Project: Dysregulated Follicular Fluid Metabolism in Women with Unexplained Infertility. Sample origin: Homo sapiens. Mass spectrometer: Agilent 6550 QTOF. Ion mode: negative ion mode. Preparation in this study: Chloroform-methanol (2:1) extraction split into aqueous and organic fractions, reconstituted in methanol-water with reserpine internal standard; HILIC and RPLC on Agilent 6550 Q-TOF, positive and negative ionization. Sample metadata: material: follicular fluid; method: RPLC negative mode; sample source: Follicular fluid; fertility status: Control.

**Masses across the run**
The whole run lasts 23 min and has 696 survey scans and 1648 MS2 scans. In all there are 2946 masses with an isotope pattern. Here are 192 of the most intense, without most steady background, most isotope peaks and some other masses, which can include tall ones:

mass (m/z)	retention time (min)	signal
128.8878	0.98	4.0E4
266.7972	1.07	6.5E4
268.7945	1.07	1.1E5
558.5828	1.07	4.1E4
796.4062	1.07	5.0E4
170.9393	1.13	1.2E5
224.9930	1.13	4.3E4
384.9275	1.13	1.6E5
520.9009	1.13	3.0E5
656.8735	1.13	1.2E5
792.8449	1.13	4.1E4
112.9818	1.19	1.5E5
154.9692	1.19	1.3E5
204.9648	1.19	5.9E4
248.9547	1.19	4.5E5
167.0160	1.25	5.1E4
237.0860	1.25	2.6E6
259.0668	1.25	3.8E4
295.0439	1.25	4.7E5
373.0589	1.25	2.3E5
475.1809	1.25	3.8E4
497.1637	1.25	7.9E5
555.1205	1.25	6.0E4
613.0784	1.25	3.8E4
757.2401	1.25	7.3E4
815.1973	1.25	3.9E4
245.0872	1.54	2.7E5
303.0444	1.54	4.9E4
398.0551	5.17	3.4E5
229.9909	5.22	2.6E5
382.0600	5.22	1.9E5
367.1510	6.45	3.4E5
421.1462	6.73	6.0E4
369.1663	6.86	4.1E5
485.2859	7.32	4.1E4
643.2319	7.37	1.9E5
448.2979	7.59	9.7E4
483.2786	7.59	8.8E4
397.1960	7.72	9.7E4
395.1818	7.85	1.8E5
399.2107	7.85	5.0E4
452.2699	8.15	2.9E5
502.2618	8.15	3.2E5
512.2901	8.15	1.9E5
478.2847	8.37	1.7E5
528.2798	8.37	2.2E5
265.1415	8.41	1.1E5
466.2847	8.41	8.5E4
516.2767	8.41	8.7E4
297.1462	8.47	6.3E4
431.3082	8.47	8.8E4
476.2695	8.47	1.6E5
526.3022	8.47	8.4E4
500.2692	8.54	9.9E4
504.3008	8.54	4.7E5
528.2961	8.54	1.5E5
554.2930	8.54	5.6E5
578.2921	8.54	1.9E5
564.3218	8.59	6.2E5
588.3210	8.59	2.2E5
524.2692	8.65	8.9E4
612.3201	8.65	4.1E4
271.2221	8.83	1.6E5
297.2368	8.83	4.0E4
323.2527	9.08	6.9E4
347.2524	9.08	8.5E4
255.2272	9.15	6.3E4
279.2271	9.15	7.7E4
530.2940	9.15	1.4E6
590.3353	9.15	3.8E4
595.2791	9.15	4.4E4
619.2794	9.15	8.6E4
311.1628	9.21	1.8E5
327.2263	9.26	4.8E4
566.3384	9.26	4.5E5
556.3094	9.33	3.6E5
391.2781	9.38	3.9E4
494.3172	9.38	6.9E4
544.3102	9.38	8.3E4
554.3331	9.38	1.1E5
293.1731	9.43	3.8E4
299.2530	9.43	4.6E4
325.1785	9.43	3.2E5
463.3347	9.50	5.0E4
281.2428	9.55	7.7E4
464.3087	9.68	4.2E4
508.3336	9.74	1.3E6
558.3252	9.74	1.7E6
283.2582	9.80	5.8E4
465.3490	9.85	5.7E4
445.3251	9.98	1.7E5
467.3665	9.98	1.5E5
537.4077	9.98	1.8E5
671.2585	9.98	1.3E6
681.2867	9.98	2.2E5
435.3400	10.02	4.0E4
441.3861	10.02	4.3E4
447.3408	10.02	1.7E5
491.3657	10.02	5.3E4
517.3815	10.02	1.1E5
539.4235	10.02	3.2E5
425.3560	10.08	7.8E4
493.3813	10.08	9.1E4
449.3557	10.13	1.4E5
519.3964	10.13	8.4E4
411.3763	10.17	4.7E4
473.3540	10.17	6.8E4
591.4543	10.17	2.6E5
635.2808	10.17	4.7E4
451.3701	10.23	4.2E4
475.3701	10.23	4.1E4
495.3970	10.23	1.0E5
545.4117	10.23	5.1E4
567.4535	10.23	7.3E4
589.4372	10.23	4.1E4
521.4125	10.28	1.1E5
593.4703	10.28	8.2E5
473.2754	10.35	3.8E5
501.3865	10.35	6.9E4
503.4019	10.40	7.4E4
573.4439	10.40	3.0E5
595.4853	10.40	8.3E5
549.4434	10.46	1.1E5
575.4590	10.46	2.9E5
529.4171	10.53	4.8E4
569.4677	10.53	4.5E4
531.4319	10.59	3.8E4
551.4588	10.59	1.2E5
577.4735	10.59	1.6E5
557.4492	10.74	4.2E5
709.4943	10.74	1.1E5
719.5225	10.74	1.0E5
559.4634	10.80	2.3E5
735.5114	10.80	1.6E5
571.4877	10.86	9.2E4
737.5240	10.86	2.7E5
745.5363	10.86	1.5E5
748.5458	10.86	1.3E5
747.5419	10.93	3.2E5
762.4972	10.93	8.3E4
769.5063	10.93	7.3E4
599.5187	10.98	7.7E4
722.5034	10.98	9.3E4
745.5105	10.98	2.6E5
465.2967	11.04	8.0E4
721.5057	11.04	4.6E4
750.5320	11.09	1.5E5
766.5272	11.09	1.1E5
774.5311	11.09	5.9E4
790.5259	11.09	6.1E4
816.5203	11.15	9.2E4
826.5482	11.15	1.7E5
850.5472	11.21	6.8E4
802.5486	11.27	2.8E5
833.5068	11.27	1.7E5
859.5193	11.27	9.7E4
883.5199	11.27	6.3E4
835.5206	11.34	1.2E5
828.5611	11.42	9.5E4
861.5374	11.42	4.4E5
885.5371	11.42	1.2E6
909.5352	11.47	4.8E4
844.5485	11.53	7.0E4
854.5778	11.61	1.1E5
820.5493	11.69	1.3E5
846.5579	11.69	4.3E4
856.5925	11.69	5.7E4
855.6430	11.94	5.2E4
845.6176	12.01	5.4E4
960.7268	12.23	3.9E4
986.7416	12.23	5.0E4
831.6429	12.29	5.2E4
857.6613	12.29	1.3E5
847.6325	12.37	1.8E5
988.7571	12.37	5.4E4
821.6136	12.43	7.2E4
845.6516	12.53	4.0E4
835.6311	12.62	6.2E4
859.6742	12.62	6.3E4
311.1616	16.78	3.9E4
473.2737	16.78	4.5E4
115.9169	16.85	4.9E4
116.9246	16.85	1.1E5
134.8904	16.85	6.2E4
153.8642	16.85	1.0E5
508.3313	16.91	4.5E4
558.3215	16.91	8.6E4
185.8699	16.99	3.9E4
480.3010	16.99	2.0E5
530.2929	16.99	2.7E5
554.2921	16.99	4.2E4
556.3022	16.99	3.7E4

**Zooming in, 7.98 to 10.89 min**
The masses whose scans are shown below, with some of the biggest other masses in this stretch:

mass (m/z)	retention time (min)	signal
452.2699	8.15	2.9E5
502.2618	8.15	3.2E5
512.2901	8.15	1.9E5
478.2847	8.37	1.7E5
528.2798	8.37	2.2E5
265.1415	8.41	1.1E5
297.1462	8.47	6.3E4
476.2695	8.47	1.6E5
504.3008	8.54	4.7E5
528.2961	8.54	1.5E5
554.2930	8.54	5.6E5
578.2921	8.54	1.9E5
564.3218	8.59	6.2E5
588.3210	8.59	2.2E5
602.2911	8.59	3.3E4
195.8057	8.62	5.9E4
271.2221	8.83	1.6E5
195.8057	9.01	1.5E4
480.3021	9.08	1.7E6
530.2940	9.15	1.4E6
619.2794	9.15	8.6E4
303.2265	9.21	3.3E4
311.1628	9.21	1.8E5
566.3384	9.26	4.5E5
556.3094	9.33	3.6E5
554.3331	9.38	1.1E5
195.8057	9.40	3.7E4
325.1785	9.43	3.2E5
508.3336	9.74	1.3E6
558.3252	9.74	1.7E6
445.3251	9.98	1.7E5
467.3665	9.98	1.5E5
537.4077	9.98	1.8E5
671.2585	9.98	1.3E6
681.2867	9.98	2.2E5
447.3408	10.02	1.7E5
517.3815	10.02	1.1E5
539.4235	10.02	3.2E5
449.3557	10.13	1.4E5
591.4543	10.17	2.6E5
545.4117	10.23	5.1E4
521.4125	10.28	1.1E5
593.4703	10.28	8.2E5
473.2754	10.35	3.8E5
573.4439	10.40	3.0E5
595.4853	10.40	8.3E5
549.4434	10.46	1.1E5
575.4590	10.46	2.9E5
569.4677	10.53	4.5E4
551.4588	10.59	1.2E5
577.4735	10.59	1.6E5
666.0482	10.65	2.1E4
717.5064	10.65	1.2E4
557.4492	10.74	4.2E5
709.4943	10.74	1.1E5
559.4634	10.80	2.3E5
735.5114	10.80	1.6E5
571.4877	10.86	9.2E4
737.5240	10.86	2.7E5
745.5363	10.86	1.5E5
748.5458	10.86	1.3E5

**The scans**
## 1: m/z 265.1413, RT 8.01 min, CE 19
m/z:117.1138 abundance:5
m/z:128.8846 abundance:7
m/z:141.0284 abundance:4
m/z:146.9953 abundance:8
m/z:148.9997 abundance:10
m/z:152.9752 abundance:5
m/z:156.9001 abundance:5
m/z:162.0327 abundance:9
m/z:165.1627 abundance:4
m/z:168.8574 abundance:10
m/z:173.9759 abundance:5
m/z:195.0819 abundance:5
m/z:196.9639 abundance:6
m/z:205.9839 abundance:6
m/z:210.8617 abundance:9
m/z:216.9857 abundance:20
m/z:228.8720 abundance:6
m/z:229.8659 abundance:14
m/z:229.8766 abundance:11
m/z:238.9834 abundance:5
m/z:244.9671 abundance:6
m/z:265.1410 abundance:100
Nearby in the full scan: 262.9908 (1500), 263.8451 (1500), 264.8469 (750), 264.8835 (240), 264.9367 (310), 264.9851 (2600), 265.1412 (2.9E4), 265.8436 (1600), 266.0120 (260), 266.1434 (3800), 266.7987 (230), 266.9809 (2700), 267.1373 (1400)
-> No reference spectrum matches. Formula: undetermined.

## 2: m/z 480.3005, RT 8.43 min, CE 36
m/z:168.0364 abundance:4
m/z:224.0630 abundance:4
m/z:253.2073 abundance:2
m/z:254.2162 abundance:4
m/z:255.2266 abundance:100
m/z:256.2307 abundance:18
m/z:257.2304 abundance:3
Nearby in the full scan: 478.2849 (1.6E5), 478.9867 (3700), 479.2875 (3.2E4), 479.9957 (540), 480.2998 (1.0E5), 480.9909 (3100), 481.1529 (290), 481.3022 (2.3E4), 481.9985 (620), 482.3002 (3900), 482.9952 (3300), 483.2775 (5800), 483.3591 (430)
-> Tentative composition C23H45NO7P-. What was isolated is the M+2 isotope of that ion.

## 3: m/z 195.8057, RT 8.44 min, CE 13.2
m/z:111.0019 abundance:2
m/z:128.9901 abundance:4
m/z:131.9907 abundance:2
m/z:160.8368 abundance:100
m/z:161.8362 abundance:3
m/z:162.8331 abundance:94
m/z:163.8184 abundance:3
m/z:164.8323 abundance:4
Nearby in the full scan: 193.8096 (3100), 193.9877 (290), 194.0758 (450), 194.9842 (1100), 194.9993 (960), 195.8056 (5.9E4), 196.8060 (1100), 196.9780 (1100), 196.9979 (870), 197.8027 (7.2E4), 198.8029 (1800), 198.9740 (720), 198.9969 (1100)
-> Reads as inorganic or metal-containing ion. (p = 0.80)

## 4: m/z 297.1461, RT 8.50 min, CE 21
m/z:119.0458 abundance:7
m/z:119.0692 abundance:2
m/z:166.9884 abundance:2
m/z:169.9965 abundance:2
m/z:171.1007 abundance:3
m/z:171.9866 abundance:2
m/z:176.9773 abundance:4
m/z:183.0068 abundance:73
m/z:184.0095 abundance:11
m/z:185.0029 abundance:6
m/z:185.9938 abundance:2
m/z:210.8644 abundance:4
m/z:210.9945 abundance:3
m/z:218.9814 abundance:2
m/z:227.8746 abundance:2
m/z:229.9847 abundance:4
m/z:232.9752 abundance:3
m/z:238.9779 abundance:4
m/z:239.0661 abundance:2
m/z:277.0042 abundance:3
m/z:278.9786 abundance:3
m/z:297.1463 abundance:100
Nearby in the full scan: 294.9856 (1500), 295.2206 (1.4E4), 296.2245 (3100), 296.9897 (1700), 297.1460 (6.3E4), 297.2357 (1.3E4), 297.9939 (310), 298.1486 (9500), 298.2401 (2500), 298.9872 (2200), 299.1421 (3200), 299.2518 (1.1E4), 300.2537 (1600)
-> Tentative composition C19H21O3-. A better scan would help confirm this. (p = 0.89)

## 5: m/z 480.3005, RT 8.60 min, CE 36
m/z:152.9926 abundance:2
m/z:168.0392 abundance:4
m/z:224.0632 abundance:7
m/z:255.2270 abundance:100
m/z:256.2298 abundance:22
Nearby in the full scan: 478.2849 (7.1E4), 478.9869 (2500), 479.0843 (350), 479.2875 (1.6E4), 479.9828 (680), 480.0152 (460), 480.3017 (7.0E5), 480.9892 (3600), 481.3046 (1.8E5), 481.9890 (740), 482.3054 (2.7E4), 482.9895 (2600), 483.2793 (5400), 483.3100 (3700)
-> Tentative composition C23H45NO7P-. What was isolated is the M+2 isotope of that ion.

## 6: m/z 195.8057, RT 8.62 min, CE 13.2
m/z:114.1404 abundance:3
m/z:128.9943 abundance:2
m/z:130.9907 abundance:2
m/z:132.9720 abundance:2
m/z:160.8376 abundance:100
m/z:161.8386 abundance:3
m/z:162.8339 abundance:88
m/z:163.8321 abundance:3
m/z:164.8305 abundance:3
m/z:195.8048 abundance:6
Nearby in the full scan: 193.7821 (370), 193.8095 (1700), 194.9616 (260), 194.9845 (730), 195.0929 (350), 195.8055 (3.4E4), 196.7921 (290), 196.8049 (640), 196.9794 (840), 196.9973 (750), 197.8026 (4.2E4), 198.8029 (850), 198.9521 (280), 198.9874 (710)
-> Reads as inorganic or metal-containing ion. (p = 0.80)

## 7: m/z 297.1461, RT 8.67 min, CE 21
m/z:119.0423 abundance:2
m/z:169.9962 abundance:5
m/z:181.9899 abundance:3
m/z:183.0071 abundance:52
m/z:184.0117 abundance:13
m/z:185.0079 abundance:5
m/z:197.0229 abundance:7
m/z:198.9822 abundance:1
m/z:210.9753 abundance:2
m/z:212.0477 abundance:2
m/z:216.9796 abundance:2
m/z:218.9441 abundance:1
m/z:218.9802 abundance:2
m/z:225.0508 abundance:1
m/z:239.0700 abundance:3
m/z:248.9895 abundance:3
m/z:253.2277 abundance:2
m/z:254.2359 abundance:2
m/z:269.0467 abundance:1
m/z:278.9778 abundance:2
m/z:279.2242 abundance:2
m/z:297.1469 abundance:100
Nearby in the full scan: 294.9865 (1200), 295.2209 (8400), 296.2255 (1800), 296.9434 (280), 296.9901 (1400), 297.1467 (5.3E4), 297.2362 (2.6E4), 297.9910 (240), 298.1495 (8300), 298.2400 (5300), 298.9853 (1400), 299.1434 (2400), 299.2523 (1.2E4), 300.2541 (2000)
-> Tentative composition C19H21O3-. A better scan would help confirm this. (p = 0.87).
Peak formulas, by exact mass:
- m/z 239.0700 C15H11O3- (C4H10 lost)
- m/z 297.1469 C19H21O3- (precursor)

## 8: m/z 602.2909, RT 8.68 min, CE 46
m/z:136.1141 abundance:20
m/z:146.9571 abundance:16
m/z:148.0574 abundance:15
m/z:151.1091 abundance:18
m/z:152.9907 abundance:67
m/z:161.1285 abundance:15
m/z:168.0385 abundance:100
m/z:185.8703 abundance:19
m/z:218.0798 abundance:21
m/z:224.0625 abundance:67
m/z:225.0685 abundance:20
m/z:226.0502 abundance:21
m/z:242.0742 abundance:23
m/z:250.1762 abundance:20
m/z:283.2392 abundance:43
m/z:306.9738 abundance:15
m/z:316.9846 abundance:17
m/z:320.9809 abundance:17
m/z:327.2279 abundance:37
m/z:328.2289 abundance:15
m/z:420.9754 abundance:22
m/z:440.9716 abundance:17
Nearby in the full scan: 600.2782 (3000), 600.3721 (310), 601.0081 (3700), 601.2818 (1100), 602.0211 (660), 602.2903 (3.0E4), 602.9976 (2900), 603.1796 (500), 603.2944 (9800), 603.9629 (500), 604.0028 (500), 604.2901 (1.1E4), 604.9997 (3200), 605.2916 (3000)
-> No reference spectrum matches. Formula: undetermined.

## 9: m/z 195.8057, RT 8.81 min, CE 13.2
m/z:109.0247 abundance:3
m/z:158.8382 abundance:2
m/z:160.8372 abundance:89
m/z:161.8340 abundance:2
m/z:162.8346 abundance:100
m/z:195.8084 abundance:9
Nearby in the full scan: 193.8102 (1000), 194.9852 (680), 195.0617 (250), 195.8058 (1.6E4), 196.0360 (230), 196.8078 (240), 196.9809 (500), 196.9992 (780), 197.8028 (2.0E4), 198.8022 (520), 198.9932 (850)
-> Reads as inorganic or metal-containing ion. (p = 0.80)

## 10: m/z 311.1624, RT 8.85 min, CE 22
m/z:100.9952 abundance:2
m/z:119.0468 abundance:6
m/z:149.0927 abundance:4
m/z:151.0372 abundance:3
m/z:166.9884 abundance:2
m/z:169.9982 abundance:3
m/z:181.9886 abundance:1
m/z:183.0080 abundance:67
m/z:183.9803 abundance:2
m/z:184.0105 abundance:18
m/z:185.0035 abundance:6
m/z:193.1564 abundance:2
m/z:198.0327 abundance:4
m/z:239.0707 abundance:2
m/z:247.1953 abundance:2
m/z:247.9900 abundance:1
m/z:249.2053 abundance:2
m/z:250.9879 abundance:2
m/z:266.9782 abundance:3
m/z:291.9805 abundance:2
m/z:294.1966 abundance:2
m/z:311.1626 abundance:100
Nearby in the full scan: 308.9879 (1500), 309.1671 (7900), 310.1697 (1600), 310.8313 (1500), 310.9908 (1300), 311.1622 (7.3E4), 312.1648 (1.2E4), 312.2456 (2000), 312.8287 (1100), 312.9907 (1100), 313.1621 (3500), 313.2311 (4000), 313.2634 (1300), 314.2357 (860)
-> Tentative composition C20H23O3-. A better scan would help confirm this. (p = 0.81)

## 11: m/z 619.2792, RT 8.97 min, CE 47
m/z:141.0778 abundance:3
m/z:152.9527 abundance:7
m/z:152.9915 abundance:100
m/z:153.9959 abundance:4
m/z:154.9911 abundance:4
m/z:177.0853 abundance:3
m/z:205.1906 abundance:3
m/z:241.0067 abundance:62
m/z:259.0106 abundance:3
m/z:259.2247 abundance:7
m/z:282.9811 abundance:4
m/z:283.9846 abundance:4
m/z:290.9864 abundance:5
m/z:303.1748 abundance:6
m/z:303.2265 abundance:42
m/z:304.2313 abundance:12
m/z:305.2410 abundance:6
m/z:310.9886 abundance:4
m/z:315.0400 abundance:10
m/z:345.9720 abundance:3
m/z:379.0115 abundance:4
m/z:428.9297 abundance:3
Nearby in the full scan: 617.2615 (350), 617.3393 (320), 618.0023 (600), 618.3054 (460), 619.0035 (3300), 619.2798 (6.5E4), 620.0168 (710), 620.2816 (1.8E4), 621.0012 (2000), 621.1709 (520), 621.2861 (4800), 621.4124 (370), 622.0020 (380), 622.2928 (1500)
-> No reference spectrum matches. Tentative formulas, best first: C33H42F3N2O4S- 0.31.

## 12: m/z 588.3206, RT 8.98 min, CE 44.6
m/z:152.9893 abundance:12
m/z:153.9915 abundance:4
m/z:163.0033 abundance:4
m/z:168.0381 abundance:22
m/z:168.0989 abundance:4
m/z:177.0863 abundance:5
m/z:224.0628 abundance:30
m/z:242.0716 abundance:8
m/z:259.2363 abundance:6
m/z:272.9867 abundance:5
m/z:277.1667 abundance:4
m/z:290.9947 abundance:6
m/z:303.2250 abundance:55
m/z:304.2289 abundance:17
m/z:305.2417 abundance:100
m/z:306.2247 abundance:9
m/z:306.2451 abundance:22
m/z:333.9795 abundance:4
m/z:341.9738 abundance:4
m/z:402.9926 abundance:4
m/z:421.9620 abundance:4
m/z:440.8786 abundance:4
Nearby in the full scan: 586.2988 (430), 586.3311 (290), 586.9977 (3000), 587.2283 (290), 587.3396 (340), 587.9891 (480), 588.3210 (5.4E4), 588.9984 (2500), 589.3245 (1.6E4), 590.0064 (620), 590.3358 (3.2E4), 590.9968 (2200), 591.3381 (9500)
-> Tentative composition C27H52NNaO9P-. Another ion of the same compound would help confirm this.

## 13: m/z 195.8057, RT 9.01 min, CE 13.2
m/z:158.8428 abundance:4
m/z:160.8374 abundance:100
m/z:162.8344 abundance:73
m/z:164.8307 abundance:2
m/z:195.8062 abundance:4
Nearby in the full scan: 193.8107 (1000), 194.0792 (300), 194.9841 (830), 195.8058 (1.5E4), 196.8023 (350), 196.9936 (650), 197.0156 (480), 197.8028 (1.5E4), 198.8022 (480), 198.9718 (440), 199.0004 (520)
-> Reads as inorganic or metal-containing ion. (p = 0.80)

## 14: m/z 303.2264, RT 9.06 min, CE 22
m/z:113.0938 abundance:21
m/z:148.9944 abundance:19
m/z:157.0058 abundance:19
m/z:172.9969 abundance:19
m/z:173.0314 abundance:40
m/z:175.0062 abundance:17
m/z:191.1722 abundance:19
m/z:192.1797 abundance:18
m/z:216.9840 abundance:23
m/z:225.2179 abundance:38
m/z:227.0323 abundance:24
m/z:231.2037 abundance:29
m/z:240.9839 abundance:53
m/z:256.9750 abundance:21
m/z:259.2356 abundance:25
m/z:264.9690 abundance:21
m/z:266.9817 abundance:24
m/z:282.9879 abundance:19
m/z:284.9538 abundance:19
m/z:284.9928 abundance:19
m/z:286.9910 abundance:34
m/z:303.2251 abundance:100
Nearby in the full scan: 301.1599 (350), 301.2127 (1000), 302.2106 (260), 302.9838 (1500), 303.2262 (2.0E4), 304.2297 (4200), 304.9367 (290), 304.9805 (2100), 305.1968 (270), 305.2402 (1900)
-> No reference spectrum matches. Formula: undetermined. Mass differences fit CO2 to 259.2356.

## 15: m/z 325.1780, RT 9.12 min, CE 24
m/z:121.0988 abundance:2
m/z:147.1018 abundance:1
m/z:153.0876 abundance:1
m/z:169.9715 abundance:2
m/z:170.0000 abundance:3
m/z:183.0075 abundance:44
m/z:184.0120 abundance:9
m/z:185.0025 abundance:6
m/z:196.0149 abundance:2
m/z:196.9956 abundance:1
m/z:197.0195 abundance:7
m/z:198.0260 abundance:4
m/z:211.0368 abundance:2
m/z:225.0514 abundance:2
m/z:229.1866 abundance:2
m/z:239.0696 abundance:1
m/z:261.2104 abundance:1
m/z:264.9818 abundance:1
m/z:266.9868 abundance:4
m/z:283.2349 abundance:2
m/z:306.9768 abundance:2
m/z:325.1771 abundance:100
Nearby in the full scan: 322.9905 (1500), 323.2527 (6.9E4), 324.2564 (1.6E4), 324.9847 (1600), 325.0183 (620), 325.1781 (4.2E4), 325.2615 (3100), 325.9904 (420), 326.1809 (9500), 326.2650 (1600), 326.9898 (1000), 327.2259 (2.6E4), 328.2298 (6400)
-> Reads as iron adduct ion (FeC12H33N2O4-). (p = 0.54)

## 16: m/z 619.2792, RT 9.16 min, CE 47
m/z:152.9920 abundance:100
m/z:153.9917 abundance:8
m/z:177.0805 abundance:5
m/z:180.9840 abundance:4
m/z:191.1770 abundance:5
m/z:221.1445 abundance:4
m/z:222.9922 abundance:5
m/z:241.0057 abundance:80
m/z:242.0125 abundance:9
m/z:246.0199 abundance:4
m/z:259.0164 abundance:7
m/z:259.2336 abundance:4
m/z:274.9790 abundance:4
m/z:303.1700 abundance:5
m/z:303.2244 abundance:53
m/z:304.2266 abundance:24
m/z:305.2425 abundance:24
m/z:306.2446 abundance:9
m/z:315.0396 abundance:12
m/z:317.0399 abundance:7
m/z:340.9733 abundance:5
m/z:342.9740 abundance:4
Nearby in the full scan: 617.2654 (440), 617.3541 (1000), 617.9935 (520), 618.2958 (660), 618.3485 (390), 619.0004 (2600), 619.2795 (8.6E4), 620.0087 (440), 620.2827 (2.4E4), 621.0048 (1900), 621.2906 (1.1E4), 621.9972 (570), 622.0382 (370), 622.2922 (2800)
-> Tentatively the lipid LPI 18:1 (C27H51O12P, [M+Na-2H]-). Another ion of the same compound would help confirm this. (p = 0.58).
Peak formulas, by exact mass:
- m/z 152.9920 CH7NaO5P-
- m/z 305.2425 C18H34NaO2-

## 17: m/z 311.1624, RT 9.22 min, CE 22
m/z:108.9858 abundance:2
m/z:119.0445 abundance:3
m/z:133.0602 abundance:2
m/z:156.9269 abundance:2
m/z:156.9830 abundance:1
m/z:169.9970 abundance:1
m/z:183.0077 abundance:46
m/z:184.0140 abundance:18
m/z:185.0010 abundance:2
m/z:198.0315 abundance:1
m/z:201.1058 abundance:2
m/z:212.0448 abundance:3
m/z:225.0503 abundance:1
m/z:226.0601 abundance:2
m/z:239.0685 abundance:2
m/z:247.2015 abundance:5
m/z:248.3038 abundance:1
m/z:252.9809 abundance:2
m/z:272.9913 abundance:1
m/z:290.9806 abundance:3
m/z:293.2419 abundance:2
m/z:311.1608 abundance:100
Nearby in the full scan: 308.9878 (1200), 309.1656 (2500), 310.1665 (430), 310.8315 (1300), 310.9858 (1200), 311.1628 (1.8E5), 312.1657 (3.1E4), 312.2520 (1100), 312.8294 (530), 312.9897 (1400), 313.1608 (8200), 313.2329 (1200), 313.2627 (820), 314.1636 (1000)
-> Tentative composition C20H23O3-. (p = 0.58)

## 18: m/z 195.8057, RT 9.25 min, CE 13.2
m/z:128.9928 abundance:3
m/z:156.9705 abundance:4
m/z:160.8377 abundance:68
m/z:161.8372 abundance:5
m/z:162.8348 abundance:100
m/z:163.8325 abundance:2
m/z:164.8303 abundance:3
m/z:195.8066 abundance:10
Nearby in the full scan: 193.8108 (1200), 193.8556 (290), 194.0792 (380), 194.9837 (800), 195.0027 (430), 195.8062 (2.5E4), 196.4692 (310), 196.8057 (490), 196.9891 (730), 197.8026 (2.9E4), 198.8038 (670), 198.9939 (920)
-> Reads as inorganic or metal-containing ion. (p = 0.80)

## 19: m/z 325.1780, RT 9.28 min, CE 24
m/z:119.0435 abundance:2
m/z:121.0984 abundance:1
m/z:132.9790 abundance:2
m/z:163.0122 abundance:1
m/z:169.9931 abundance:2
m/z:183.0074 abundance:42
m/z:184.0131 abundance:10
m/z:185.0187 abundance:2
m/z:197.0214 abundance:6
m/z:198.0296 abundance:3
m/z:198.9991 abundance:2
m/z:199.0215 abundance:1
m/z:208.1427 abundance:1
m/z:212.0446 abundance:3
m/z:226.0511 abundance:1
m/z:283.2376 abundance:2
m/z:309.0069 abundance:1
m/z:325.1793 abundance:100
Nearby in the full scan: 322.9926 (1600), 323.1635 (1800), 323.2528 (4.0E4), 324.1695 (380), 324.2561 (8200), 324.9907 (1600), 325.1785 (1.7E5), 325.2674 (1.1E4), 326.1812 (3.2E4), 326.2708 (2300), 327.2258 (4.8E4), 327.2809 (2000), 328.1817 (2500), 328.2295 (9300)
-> Reads as iron adduct ion (FeC12H33N2O4-). (p = 0.54)

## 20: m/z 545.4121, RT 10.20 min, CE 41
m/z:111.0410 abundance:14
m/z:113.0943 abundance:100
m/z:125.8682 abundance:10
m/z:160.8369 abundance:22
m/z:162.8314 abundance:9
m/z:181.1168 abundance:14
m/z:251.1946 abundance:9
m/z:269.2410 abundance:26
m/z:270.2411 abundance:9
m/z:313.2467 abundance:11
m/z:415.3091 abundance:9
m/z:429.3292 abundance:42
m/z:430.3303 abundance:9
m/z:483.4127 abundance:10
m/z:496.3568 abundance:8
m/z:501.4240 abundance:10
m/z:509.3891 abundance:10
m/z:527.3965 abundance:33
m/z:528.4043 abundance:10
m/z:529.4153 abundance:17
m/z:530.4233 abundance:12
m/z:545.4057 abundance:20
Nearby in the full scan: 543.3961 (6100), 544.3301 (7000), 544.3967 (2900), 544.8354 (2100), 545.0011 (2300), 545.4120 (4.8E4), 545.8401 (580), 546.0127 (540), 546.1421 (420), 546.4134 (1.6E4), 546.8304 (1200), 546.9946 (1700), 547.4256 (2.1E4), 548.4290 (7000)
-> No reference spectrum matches. Formula: undetermined. Mass differences fit 2 H2O to 509.3891.

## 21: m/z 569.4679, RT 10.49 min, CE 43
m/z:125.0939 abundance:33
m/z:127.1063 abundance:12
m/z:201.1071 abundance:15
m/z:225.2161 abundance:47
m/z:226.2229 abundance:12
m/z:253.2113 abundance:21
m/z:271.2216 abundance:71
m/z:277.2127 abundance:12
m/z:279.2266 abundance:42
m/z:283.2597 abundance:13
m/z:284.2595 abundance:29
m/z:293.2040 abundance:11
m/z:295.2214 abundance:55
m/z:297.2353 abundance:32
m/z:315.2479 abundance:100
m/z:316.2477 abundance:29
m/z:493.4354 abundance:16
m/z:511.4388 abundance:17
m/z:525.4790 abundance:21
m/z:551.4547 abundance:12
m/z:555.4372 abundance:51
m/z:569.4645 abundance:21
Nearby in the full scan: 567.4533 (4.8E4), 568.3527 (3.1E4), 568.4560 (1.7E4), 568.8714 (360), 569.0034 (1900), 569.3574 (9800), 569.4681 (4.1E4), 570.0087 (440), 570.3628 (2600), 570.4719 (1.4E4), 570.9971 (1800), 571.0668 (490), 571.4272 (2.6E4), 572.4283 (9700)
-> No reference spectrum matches. Formula: undetermined. Mass differences fit H2O to 551.4547, CO2 to 525.4790.

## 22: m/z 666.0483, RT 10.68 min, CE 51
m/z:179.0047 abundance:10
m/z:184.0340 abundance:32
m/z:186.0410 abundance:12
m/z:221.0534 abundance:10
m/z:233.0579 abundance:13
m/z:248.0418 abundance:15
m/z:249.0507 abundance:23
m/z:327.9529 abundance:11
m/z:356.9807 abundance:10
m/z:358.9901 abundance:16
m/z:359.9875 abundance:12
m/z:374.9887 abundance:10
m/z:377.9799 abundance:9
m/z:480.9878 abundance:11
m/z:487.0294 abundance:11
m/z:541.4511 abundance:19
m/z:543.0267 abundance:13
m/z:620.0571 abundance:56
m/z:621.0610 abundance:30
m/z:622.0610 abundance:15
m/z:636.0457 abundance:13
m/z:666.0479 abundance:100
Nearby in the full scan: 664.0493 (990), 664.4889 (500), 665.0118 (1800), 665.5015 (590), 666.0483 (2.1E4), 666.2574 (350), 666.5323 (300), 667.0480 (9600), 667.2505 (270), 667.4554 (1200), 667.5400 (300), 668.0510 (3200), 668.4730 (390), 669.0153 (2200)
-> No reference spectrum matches. Formula: undetermined. Mass differences fit CO2 to 622.0610.

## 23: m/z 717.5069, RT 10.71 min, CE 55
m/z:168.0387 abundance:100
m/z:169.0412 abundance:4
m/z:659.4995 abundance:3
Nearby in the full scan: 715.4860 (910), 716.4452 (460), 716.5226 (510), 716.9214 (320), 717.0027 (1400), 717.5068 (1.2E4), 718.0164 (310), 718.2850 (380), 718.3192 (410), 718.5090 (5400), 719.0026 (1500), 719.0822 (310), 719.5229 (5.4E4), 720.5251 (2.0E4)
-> Tentative composition C39H75ClN2O5P-. Another ion of the same compound would help confirm this. Some main peaks are unassigned, so the spectrum may be mixed.

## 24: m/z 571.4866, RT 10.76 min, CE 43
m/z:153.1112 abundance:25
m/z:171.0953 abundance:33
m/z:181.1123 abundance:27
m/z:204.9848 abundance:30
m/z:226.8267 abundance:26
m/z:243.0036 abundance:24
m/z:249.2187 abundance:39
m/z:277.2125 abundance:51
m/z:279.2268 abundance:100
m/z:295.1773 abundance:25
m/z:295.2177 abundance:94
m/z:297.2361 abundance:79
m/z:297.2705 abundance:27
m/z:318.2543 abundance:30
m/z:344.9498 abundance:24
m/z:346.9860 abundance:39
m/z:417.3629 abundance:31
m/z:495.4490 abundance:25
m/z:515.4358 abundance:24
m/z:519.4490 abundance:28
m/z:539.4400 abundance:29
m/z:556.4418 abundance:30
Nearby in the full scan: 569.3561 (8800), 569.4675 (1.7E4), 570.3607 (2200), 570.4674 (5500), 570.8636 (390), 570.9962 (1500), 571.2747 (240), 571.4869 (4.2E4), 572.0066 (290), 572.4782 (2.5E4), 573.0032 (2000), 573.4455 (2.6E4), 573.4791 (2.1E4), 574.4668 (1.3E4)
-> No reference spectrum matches. Formula: undetermined.

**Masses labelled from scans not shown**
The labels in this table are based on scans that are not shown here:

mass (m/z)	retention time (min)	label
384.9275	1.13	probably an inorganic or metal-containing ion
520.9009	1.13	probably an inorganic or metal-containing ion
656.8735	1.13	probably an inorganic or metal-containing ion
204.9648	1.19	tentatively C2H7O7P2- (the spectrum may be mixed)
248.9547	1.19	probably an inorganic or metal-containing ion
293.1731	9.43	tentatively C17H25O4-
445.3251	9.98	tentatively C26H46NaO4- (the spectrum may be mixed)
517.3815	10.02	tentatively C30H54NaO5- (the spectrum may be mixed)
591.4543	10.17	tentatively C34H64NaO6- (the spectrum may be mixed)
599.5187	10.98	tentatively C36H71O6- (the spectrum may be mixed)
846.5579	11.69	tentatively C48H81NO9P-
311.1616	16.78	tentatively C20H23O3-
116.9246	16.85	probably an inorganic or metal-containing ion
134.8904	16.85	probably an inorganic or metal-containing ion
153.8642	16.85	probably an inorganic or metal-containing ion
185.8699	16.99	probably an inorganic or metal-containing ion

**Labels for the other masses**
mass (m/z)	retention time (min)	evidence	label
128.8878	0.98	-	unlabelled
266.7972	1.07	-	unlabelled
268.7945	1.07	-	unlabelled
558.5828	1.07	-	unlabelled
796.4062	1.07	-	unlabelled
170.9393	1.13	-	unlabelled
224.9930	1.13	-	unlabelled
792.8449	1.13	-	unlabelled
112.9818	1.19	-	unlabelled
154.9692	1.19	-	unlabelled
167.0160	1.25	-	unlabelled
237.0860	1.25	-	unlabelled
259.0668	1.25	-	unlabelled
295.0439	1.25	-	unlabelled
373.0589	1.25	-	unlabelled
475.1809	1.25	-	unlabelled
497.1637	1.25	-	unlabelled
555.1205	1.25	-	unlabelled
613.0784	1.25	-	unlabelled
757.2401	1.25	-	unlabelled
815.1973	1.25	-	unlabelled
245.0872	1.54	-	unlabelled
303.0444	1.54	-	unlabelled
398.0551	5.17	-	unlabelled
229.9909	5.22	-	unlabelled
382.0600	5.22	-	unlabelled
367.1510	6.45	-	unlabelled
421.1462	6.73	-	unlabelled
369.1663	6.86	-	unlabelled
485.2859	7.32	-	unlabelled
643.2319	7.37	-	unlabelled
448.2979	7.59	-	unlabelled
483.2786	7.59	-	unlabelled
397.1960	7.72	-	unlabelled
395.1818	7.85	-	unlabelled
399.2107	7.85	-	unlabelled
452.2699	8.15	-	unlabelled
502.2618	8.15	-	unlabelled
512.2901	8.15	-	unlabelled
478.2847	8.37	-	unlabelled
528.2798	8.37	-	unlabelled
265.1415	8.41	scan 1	unlabelled
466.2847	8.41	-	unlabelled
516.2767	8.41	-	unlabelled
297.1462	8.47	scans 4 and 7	tentatively C19H21O3-
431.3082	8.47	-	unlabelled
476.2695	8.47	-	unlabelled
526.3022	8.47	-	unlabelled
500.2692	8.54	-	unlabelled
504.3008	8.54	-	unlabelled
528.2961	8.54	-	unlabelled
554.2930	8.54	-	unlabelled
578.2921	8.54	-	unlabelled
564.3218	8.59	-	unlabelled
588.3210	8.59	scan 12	tentatively C27H52NNaO9P-
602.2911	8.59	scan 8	unlabelled
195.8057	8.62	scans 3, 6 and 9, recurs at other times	probably an inorganic or metal-containing ion (perhaps background, or a peak's tail)
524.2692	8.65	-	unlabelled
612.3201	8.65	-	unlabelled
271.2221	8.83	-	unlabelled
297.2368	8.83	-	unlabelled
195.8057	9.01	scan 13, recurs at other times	probably an inorganic or metal-containing ion (perhaps background, or a peak's tail)
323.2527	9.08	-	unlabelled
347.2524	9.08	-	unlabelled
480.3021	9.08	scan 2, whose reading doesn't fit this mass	unlabelled
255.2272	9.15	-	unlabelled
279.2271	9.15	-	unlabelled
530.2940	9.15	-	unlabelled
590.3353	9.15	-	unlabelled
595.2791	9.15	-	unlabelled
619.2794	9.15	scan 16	tentatively LPI 18:1, C27H51O12P [M+Na-2H]-
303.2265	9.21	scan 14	unlabelled
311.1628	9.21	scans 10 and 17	tentatively C20H23O3-
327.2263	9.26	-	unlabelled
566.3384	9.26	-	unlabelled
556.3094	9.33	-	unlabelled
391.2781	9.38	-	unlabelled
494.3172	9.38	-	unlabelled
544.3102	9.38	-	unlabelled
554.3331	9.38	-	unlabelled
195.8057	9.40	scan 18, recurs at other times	probably an inorganic or metal-containing ion (perhaps background, or a peak's tail)
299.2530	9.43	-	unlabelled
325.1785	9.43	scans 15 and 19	probably an iron adduct ion
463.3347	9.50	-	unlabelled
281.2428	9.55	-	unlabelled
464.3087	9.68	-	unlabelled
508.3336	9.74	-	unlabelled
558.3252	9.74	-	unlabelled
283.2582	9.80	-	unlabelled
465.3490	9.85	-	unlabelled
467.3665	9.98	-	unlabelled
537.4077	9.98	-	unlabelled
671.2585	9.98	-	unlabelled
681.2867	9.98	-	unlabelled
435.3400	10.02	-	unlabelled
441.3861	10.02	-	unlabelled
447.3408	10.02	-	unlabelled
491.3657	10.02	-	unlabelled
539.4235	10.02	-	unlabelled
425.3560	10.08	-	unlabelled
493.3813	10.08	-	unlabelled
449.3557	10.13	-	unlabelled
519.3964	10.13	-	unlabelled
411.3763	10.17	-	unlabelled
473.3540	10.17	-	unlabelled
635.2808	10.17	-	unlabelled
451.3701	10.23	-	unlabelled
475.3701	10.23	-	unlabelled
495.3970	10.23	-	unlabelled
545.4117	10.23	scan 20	unlabelled
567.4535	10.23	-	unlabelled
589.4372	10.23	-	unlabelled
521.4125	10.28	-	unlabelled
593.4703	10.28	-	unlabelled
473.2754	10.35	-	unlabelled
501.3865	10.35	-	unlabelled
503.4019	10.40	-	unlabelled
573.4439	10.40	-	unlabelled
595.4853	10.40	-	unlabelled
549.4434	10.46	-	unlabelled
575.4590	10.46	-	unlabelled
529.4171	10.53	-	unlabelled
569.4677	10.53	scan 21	unlabelled
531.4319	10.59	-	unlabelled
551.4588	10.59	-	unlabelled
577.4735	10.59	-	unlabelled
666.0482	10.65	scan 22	unlabelled
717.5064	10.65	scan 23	tentatively C39H75ClN2O5P- (the spectrum may be mixed)
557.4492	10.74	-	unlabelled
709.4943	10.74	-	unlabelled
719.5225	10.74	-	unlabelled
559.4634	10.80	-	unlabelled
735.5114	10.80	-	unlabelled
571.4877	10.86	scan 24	unlabelled
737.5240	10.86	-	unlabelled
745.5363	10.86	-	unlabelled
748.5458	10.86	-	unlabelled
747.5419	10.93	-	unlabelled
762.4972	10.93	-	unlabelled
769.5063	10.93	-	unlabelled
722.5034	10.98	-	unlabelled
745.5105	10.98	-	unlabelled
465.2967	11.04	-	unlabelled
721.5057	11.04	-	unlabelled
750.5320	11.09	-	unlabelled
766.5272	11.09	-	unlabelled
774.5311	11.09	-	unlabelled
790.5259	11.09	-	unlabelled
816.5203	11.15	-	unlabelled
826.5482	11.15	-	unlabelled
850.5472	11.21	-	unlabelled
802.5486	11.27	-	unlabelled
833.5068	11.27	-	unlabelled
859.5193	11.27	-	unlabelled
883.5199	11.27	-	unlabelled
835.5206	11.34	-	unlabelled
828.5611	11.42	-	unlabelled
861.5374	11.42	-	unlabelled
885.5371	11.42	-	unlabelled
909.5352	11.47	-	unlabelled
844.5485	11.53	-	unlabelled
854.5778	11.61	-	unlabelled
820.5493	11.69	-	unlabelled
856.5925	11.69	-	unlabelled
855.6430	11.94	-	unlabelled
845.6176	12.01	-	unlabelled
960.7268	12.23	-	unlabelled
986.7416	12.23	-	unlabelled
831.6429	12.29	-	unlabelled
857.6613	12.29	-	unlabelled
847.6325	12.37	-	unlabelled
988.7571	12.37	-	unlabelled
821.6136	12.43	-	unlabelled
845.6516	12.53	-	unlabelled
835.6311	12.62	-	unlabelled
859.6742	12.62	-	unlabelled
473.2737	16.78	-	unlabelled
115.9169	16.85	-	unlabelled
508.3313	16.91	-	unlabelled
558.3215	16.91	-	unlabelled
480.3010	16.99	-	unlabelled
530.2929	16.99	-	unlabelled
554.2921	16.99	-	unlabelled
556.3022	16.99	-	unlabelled